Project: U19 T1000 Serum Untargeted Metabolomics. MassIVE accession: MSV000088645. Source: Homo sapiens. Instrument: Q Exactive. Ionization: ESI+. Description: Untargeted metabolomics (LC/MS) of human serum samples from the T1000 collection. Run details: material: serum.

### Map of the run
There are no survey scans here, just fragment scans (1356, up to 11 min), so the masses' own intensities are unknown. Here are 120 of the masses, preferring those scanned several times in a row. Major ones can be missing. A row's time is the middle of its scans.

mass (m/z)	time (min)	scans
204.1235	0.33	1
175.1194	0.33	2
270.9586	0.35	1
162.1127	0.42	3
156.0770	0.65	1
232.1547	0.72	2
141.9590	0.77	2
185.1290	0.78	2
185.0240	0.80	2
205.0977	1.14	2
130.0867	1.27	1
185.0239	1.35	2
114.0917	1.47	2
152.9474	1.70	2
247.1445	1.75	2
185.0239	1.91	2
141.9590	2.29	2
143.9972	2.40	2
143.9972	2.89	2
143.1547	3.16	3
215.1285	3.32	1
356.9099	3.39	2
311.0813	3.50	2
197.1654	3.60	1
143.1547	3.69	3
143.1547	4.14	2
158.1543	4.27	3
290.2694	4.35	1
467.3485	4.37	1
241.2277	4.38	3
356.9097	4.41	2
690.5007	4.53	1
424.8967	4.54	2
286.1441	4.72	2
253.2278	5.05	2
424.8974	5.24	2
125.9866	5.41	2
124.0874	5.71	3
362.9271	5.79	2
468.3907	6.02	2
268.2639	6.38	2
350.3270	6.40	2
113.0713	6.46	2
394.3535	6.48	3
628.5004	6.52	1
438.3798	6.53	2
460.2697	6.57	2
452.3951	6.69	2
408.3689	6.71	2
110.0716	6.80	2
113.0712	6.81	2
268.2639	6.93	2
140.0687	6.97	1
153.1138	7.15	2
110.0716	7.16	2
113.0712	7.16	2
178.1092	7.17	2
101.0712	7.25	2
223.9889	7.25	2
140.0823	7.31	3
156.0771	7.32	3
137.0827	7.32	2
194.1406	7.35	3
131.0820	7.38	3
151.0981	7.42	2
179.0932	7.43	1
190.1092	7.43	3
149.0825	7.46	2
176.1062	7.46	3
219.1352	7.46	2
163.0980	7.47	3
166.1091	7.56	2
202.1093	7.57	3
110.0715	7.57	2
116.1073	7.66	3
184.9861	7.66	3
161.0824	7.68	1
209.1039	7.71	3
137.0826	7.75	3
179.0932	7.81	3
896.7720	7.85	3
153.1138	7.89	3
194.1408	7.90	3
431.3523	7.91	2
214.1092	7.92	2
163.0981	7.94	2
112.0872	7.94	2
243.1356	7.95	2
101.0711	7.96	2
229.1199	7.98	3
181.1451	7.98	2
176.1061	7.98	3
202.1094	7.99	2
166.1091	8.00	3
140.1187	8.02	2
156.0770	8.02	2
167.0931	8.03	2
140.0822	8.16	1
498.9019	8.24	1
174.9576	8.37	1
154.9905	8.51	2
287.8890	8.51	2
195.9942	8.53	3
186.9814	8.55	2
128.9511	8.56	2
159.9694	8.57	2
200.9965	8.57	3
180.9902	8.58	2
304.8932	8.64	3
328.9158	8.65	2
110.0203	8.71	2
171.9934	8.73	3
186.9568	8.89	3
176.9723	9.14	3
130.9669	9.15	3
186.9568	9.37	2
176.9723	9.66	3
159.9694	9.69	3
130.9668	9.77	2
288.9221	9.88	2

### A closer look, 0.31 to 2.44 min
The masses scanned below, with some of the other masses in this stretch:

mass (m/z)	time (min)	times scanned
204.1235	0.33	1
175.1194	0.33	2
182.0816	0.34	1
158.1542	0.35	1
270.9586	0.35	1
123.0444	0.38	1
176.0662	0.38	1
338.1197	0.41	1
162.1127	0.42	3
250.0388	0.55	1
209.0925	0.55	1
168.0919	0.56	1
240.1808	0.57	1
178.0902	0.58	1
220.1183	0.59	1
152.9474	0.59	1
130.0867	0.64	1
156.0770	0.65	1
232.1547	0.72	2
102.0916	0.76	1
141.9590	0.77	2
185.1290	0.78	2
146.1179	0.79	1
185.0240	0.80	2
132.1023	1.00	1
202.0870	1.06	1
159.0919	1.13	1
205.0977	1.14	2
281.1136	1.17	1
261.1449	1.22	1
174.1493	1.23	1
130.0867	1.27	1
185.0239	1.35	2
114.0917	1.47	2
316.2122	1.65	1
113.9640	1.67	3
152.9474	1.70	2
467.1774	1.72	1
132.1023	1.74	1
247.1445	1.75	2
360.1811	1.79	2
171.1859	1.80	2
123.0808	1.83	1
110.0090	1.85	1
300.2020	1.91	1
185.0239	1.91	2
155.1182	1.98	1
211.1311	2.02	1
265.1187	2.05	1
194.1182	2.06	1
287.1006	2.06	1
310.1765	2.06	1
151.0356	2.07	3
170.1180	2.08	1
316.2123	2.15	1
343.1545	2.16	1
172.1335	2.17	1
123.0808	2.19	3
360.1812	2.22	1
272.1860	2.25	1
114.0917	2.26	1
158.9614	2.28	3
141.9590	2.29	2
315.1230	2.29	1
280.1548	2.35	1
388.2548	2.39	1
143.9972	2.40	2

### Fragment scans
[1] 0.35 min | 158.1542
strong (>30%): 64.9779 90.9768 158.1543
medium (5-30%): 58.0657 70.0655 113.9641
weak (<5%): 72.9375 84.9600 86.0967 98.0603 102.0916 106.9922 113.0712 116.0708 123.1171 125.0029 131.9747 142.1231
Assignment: Ion formula probably C9H20NO+.

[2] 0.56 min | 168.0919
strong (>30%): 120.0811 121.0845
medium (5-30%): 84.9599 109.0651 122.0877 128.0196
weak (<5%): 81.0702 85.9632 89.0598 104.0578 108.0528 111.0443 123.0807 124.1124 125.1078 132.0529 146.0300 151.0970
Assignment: No confident match or formula.

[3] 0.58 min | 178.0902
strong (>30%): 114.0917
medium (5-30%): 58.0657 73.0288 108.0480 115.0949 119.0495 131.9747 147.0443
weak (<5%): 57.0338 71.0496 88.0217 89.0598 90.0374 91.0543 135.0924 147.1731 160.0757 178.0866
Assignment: Ion formula probably C7H16NO2S+. This spectrum alone may not be enough to confirm it. Confidence 0.80.
Peaks: 58.0657 C3H8N+ | 73.0288 C3H5O2+ | 90.0374 C3H8NS+ | 108.0480 C3H10NOS+ | 114.0917 C6H12NO+

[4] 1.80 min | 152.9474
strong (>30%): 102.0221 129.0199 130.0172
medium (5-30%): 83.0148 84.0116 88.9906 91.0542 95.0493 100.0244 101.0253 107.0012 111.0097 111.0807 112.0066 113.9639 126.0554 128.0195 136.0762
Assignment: Unassigned.

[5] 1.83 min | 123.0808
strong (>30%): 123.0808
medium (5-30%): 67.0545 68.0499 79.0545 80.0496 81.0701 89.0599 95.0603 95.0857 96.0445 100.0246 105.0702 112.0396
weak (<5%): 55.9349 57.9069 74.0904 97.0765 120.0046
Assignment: Ion formula C8H11O+; adduct and structure open. Possibly formed in the source.

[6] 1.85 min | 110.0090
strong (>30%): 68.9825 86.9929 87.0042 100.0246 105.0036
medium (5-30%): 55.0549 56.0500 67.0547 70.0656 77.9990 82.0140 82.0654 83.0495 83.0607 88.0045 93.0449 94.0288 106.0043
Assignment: Probably not a sample metabolite as such: magnesium adduct ion, MgC3H4NO2+. Confidence 0.79.

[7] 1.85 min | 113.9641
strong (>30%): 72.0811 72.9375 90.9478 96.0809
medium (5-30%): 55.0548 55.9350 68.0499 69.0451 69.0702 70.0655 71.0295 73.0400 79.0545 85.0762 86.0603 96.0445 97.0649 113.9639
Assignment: Probably not a sample metabolite as such: iron adduct ion, FeC2H4NO+. A better scan would help confirm this. Confidence 0.95.

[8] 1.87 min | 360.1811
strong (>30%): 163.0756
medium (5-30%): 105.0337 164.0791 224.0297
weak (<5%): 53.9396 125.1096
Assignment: [M+NH4]+ of C20H22O5; best candidate, uncertain: Di(propylene glycol) dibenzoate, CC(COCC(C)OC(=O)c1ccccc1)OC(=O)c1ccccc1. Confidence 0.54. Likely class: Benzene and substituted derivatives.
Chance of each structure for C20H22O5 [M+NH4]+: Di(propylene glycol) dibenzoate, CC(COCC(C)OC(=O)c1ccccc1)OC(=O)c1ccccc1 0.54 | 2-(2-benzoyloxypropoxy)propyl benzoate, CC(COC(=O)c1ccccc1)OCC(C)OC(=O)c1ccccc1 0.14 | 2-(1-benzoyloxypropan-2-yloxy)propyl benzoate, CC(COC(=O)c1ccccc1)OC(C)COC(=O)c1ccccc1 0.06 | 3-(3-benzoyloxypropoxy)propyl benzoate, O=C(OCCCOCCCOC(=O)c1ccccc1)c1ccccc1 0.04 | not listed 0.22
Peaks: 105.0337 C7H5O+ | 163.0756 C10H11O2+

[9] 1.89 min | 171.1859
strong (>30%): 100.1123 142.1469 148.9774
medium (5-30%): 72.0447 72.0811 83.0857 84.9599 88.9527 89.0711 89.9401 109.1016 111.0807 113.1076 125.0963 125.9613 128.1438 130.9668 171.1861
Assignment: C10H23N2+; most likely C10H22N2 as [M+H]+. No structure assigned. Some main peaks are unassigned, so the spectrum may be mixed.

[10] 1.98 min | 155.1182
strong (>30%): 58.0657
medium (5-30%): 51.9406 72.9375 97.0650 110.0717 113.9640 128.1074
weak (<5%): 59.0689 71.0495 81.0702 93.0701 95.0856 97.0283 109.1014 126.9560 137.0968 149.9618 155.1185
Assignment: C8H15N2O+; most likely C8H14N2O as [M+H]+. No structure assigned. Confidence 0.79.
Chance of each structure for C8H14N2O [M+H]+: N-(2-cyanopropan-2-yl)-2-methylpropanamide, CC(C)C(=O)NC(C)(C)C#N 0.09 | N-(1-cyanopropyl)butanamide, CCCC(=O)NC(C#N)CC 0.07 | N-(1-cyanopropyl)-2-methylpropanamide, CCC(C#N)NC(=O)C(C)C 0.06 | not listed 0.78
Peaks: 58.0657 C3H8N+ | 81.0702 C6H9+ | 95.0856 C7H11+ | 97.0650 C6H9O+ | 128.1074 C7H14NO+ | 155.1185 C8H15N2O+ precursor

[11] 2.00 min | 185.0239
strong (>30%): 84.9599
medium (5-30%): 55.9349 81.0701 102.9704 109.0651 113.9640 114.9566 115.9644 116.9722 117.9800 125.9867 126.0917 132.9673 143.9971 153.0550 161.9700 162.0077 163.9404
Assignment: Reads as inorganic or metal-containing ion. A better scan would help confirm this. Confidence 0.78.

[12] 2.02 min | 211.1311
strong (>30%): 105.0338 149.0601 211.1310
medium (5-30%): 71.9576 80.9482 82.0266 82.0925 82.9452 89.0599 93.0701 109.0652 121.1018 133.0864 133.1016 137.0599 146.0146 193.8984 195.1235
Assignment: Ion formula probably C10H20NaO3+. A better scan would help confirm this.

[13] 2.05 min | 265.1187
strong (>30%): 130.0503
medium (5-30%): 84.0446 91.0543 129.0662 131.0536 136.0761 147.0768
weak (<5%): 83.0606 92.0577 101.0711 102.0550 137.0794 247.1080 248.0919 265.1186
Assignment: [M+H]+, C13H16N2O4, c1cccc(CC(=O)NC(CCC(N)=O)C(=O)O)c1, Phenylacetylglutamine [level 2]. Class: Organic acids and derivatives / Carboxylic acids and derivatives.
Peaks: 83.0606 C4H7N2+ | 84.0446 C4H6NO+ | 91.0543 C7H7+ benzyl/tropylium | 101.0711 C4H9N2O+ | 102.0550 C4H8NO2+ | 129.0662 C5H9N2O2+ | 130.0503 C5H8NO3+ | 136.0761 C8H10NO+ | 147.0768 C5H11N2O3+ | 247.1080 C13H15N2O3+ | 248.0919 C13H14NO4+ | 265.1186 C13H17N2O4+ precursor

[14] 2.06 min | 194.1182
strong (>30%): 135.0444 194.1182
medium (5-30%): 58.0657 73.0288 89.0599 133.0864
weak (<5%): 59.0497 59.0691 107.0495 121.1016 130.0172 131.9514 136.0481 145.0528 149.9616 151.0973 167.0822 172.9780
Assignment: Ion formula probably C11H16NO2+. Confidence 0.66.
Chance of each structure for C11H16NO2 [M]+: (3-carboxyphenyl)methyl-trimethylazanium, C[N+](C)(C)Cc1cccc(C(=O)O)c1 0.40 | (4-carboxyphenyl)methyl-trimethylazanium, C[N+](C)(C)Cc1ccc(C(=O)O)cc1 0.05 | not listed 0.55
Peaks: 58.0657 C3H8N+ | 59.0497 C3H7O+ | 73.0288 C3H5O2+ | 107.0495 C7H7O+ | 121.1016 C9H13+ | 135.0444 C8H7O2+ | 194.1182 C11H16NO2+ precursor

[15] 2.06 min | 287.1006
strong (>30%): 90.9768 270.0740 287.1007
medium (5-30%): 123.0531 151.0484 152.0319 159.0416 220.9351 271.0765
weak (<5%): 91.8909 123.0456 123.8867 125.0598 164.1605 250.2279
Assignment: Comes out with scan 13, and together they fit one molecule, C13H16N2O4, as [M+H]+ there and [M+Na]+ here. C13H16N2O4, seen as [M+Na]+; assigned to Phenylacetylglutamine, NC(=O)CCC(NC(=O)Cc1ccccc1)C(=O)O.

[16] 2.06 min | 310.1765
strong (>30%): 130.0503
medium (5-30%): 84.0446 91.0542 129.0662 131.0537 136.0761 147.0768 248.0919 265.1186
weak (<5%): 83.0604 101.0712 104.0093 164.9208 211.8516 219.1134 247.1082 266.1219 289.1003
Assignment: Ion formula probably C15H24N3O4+. Confidence 0.89. Likely class: Carboxylic acids and derivatives.
Peaks: 84.0446 C4H6NO+ | 91.0542 C7H7+ | 129.0662 C5H9N2O2+ | 130.0503 C5H8NO3+ | 136.0761 C8H10NO+ | 147.0768 C5H11N2O3+ | 265.1186 C13H17N2O4+

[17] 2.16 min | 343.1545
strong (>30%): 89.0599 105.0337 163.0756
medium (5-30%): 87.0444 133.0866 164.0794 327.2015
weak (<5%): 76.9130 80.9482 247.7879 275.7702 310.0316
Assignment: [M+H]+ of C20H22O5; best candidate, uncertain: Di(propylene glycol) dibenzoate, CC(COCC(C)OC(=O)c1ccccc1)OC(=O)c1ccccc1. Confidence 0.59. Likely class: Benzene and substituted derivatives.
Chance of each structure for C20H22O5 [M+H]+: Di(propylene glycol) dibenzoate, CC(COCC(C)OC(=O)c1ccccc1)OC(=O)c1ccccc1 0.59 | 2-(2-benzoyloxypropoxy)propyl benzoate, CC(COC(=O)c1ccccc1)OCC(C)OC(=O)c1ccccc1 0.11 | 3-(3-benzoyloxypropoxy)propyl benzoate, O=C(OCCCOCCCOC(=O)c1ccccc1)c1ccccc1 0.10 | 2-(1-benzoyloxypropan-2-yloxy)propyl benzoate, CC(COC(=O)c1ccccc1)OC(C)COC(=O)c1ccccc1 0.09 | not listed 0.11
Peaks: 87.0444 C4H7O2+ | 105.0337 C7H5O+ | 163.0756 C10H11O2+

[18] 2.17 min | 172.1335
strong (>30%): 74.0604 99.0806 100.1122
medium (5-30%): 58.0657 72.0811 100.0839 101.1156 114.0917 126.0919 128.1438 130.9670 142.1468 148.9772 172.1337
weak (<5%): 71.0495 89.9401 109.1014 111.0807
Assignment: C9H18NO2+; most likely C9H17NO2 as [M+H]+. No structure assigned. Confidence 0.86.
Peaks: 58.0657 C3H8N+ | 71.0495 C4H7O+ | 72.0811 C4H10N+ | 74.0604 C3H8NO+ | 99.0806 C6H11O+ | 100.1122 C6H14N+ | 111.0807 C7H11O+ | 114.0917 C6H12NO+ | 126.0919 C7H12NO+ | 128.1438 C8H18N+ | 172.1337 C9H18NO2+ precursor

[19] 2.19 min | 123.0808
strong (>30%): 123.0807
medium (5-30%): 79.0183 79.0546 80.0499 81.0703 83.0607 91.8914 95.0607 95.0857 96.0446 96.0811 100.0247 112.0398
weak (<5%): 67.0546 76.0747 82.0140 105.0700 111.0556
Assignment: Ion formula C8H11O+; adduct and structure open. Possibly formed in the source.

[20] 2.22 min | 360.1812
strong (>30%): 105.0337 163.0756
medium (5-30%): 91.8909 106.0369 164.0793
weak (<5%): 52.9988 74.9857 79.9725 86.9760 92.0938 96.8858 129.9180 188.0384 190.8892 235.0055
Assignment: Ion formula probably C20H26NO5+. A better scan would help confirm this. Confidence 0.88.
Peaks: 105.0337 C7H5O+ | 163.0756 C10H11O2+

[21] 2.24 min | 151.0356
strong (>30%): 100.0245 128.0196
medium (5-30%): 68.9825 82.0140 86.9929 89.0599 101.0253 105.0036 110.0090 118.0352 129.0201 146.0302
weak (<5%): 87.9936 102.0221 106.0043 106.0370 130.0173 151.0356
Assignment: Probably not a sample metabolite as such: magnesium adduct ion, MgC5H7N2O2+. Confidence 0.79.

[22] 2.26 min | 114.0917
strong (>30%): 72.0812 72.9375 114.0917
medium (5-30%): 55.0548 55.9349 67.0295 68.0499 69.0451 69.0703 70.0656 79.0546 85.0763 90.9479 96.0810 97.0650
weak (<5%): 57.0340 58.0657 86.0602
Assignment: C6H12NO+; most likely C6H11NO as [M+H]+. No structure assigned. Confidence 0.84.
Chance of each structure for C6H11NO [M+H]+: 3-iminohexan-2-one, CCCC(=N)C(C)=O 0.08 | 2-Acetylpyrrolidine, CC(=O)C1CCCN1 0.05 | 5-iminohexan-2-one, CC(=N)CCC(C)=O 0.03 | not listed 0.84
Peaks: 55.0548 C4H7+ | 57.0340 C3H5O+ | 58.0657 C3H8N+ | 68.0499 C4H6N+ | 69.0703 C5H9+ | 70.0656 C4H8N+ | 72.0812 C4H10N+ | 79.0546 C6H7+ | 86.0602 C4H8NO+ | 96.0810 C6H10N+ | 97.0650 C6H9O+ | 114.0917 C6H12NO+ precursor

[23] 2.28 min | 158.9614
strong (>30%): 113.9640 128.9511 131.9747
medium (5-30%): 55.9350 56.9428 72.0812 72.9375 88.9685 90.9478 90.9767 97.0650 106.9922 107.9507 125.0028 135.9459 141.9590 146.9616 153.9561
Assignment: Reads as salt cluster ion. Confidence 0.80.

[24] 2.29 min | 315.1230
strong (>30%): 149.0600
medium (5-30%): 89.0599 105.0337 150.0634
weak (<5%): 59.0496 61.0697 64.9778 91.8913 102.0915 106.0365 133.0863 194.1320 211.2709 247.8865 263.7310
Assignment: [M+H]+ of C18H18O5; best candidate, uncertain: Diethylene glycol dibenzoate, O=C(OCCOCCOC(=O)c1ccccc1)c1ccccc1. Confidence 0.67.
Chance of each structure for C18H18O5 [M+H]+: Diethylene glycol dibenzoate, O=C(OCCOCCOC(=O)c1ccccc1)c1ccccc1 0.67 | not listed 0.33
Peaks: 105.0337 C7H5O+ | 149.0600 C9H9O2+

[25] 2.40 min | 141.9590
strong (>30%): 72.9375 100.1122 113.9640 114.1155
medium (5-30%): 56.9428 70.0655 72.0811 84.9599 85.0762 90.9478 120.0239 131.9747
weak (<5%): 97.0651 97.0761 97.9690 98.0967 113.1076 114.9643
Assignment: Reads as inorganic or metal-containing ion. Confidence 0.80.

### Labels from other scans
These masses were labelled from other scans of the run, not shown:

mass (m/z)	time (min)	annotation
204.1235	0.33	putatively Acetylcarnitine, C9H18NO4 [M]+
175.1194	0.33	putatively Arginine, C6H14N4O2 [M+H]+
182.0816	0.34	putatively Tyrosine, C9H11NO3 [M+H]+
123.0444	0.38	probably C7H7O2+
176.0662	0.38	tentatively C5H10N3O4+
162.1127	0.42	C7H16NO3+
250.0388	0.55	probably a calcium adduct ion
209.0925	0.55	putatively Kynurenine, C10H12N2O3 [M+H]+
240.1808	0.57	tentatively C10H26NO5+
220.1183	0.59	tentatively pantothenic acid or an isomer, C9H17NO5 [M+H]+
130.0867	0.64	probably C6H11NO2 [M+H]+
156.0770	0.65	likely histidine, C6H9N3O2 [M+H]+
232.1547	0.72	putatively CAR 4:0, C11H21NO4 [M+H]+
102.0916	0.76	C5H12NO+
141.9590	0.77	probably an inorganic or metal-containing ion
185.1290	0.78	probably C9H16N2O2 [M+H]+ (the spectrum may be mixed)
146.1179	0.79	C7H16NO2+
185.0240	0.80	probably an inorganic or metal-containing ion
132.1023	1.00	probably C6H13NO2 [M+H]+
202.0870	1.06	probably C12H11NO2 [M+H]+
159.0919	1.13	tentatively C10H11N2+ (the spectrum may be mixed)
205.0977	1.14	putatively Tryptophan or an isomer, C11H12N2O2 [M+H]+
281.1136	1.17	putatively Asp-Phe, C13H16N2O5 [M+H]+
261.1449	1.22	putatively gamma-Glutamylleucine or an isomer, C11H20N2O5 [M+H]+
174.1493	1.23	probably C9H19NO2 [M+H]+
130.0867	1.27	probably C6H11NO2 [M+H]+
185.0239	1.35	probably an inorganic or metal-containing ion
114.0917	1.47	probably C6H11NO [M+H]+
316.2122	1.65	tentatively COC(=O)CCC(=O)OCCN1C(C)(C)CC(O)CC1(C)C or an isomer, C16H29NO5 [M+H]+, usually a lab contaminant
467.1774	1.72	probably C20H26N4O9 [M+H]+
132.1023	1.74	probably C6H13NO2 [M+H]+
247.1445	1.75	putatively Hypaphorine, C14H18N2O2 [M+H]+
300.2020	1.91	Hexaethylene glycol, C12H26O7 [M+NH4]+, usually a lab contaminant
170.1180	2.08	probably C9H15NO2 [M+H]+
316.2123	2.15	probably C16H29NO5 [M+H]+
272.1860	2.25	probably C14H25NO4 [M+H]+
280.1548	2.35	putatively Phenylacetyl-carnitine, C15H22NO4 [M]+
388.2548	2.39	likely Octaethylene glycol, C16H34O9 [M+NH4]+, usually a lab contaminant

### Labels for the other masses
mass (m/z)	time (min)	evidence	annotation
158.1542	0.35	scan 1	tentatively C9H20NO+
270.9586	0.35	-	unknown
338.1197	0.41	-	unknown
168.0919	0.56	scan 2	unknown
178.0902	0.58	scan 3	tentatively C7H16NO2S+
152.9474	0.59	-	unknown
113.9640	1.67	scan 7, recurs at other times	probably an iron adduct ion (perhaps background, or a peak's tail)
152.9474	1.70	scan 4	unknown
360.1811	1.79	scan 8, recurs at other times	tentatively Di(propylene glycol) dibenzoate, C20H22O5 [M+NH4]+, usually a lab contaminant (perhaps background, or a peak's tail)
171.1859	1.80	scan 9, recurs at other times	probably C10H22N2 [M+H]+ (the spectrum may be mixed) (perhaps background, or a peak's tail)
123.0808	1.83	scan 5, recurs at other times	probably C8H11O+ (perhaps background, or a peak's tail)
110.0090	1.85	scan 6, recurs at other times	probably a magnesium adduct ion (perhaps background, or a peak's tail)
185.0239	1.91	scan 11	probably an inorganic or metal-containing ion
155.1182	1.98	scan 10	probably C8H14N2O [M+H]+
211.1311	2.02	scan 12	tentatively C10H20NaO3+
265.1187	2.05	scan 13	putatively Phenylacetylglutamine, C13H16N2O4 [M+H]+
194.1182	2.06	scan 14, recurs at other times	tentatively C11H16NO2+ (perhaps background, or a peak's tail)
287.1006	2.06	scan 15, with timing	probably [M+Na]+ of the molecule that gives 265.1187 (putatively Phenylacetylglutamine)
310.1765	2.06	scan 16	tentatively C15H24N3O4+
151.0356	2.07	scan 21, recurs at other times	probably a magnesium adduct ion (perhaps background, or a peak's tail)
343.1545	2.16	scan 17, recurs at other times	tentatively Di(propylene glycol) dibenzoate, C20H22O5 [M+H]+, usually a lab contaminant (perhaps background, or a peak's tail)
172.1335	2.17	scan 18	probably C9H17NO2 [M+H]+
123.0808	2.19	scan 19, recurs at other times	probably C8H11O+ (perhaps background, or a peak's tail)
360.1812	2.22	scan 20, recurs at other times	tentatively C20H26NO5+ (perhaps background, or a peak's tail)
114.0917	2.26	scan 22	probably C6H11NO [M+H]+
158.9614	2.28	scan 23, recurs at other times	probably a salt cluster ion (perhaps background, or a peak's tail)
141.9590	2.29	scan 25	probably an inorganic or metal-containing ion
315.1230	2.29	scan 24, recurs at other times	tentatively Diethylene glycol dibenzoate, C18H18O5 [M+H]+, usually a lab contaminant (perhaps background, or a peak's tail)
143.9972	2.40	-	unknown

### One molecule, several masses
- At 2.05 min, 2 masses probably come from one molecule, putatively Phenylacetylglutamine (C13H16N2O4): 265.1187 [M+H]+ and 287.1006 [M+Na]+.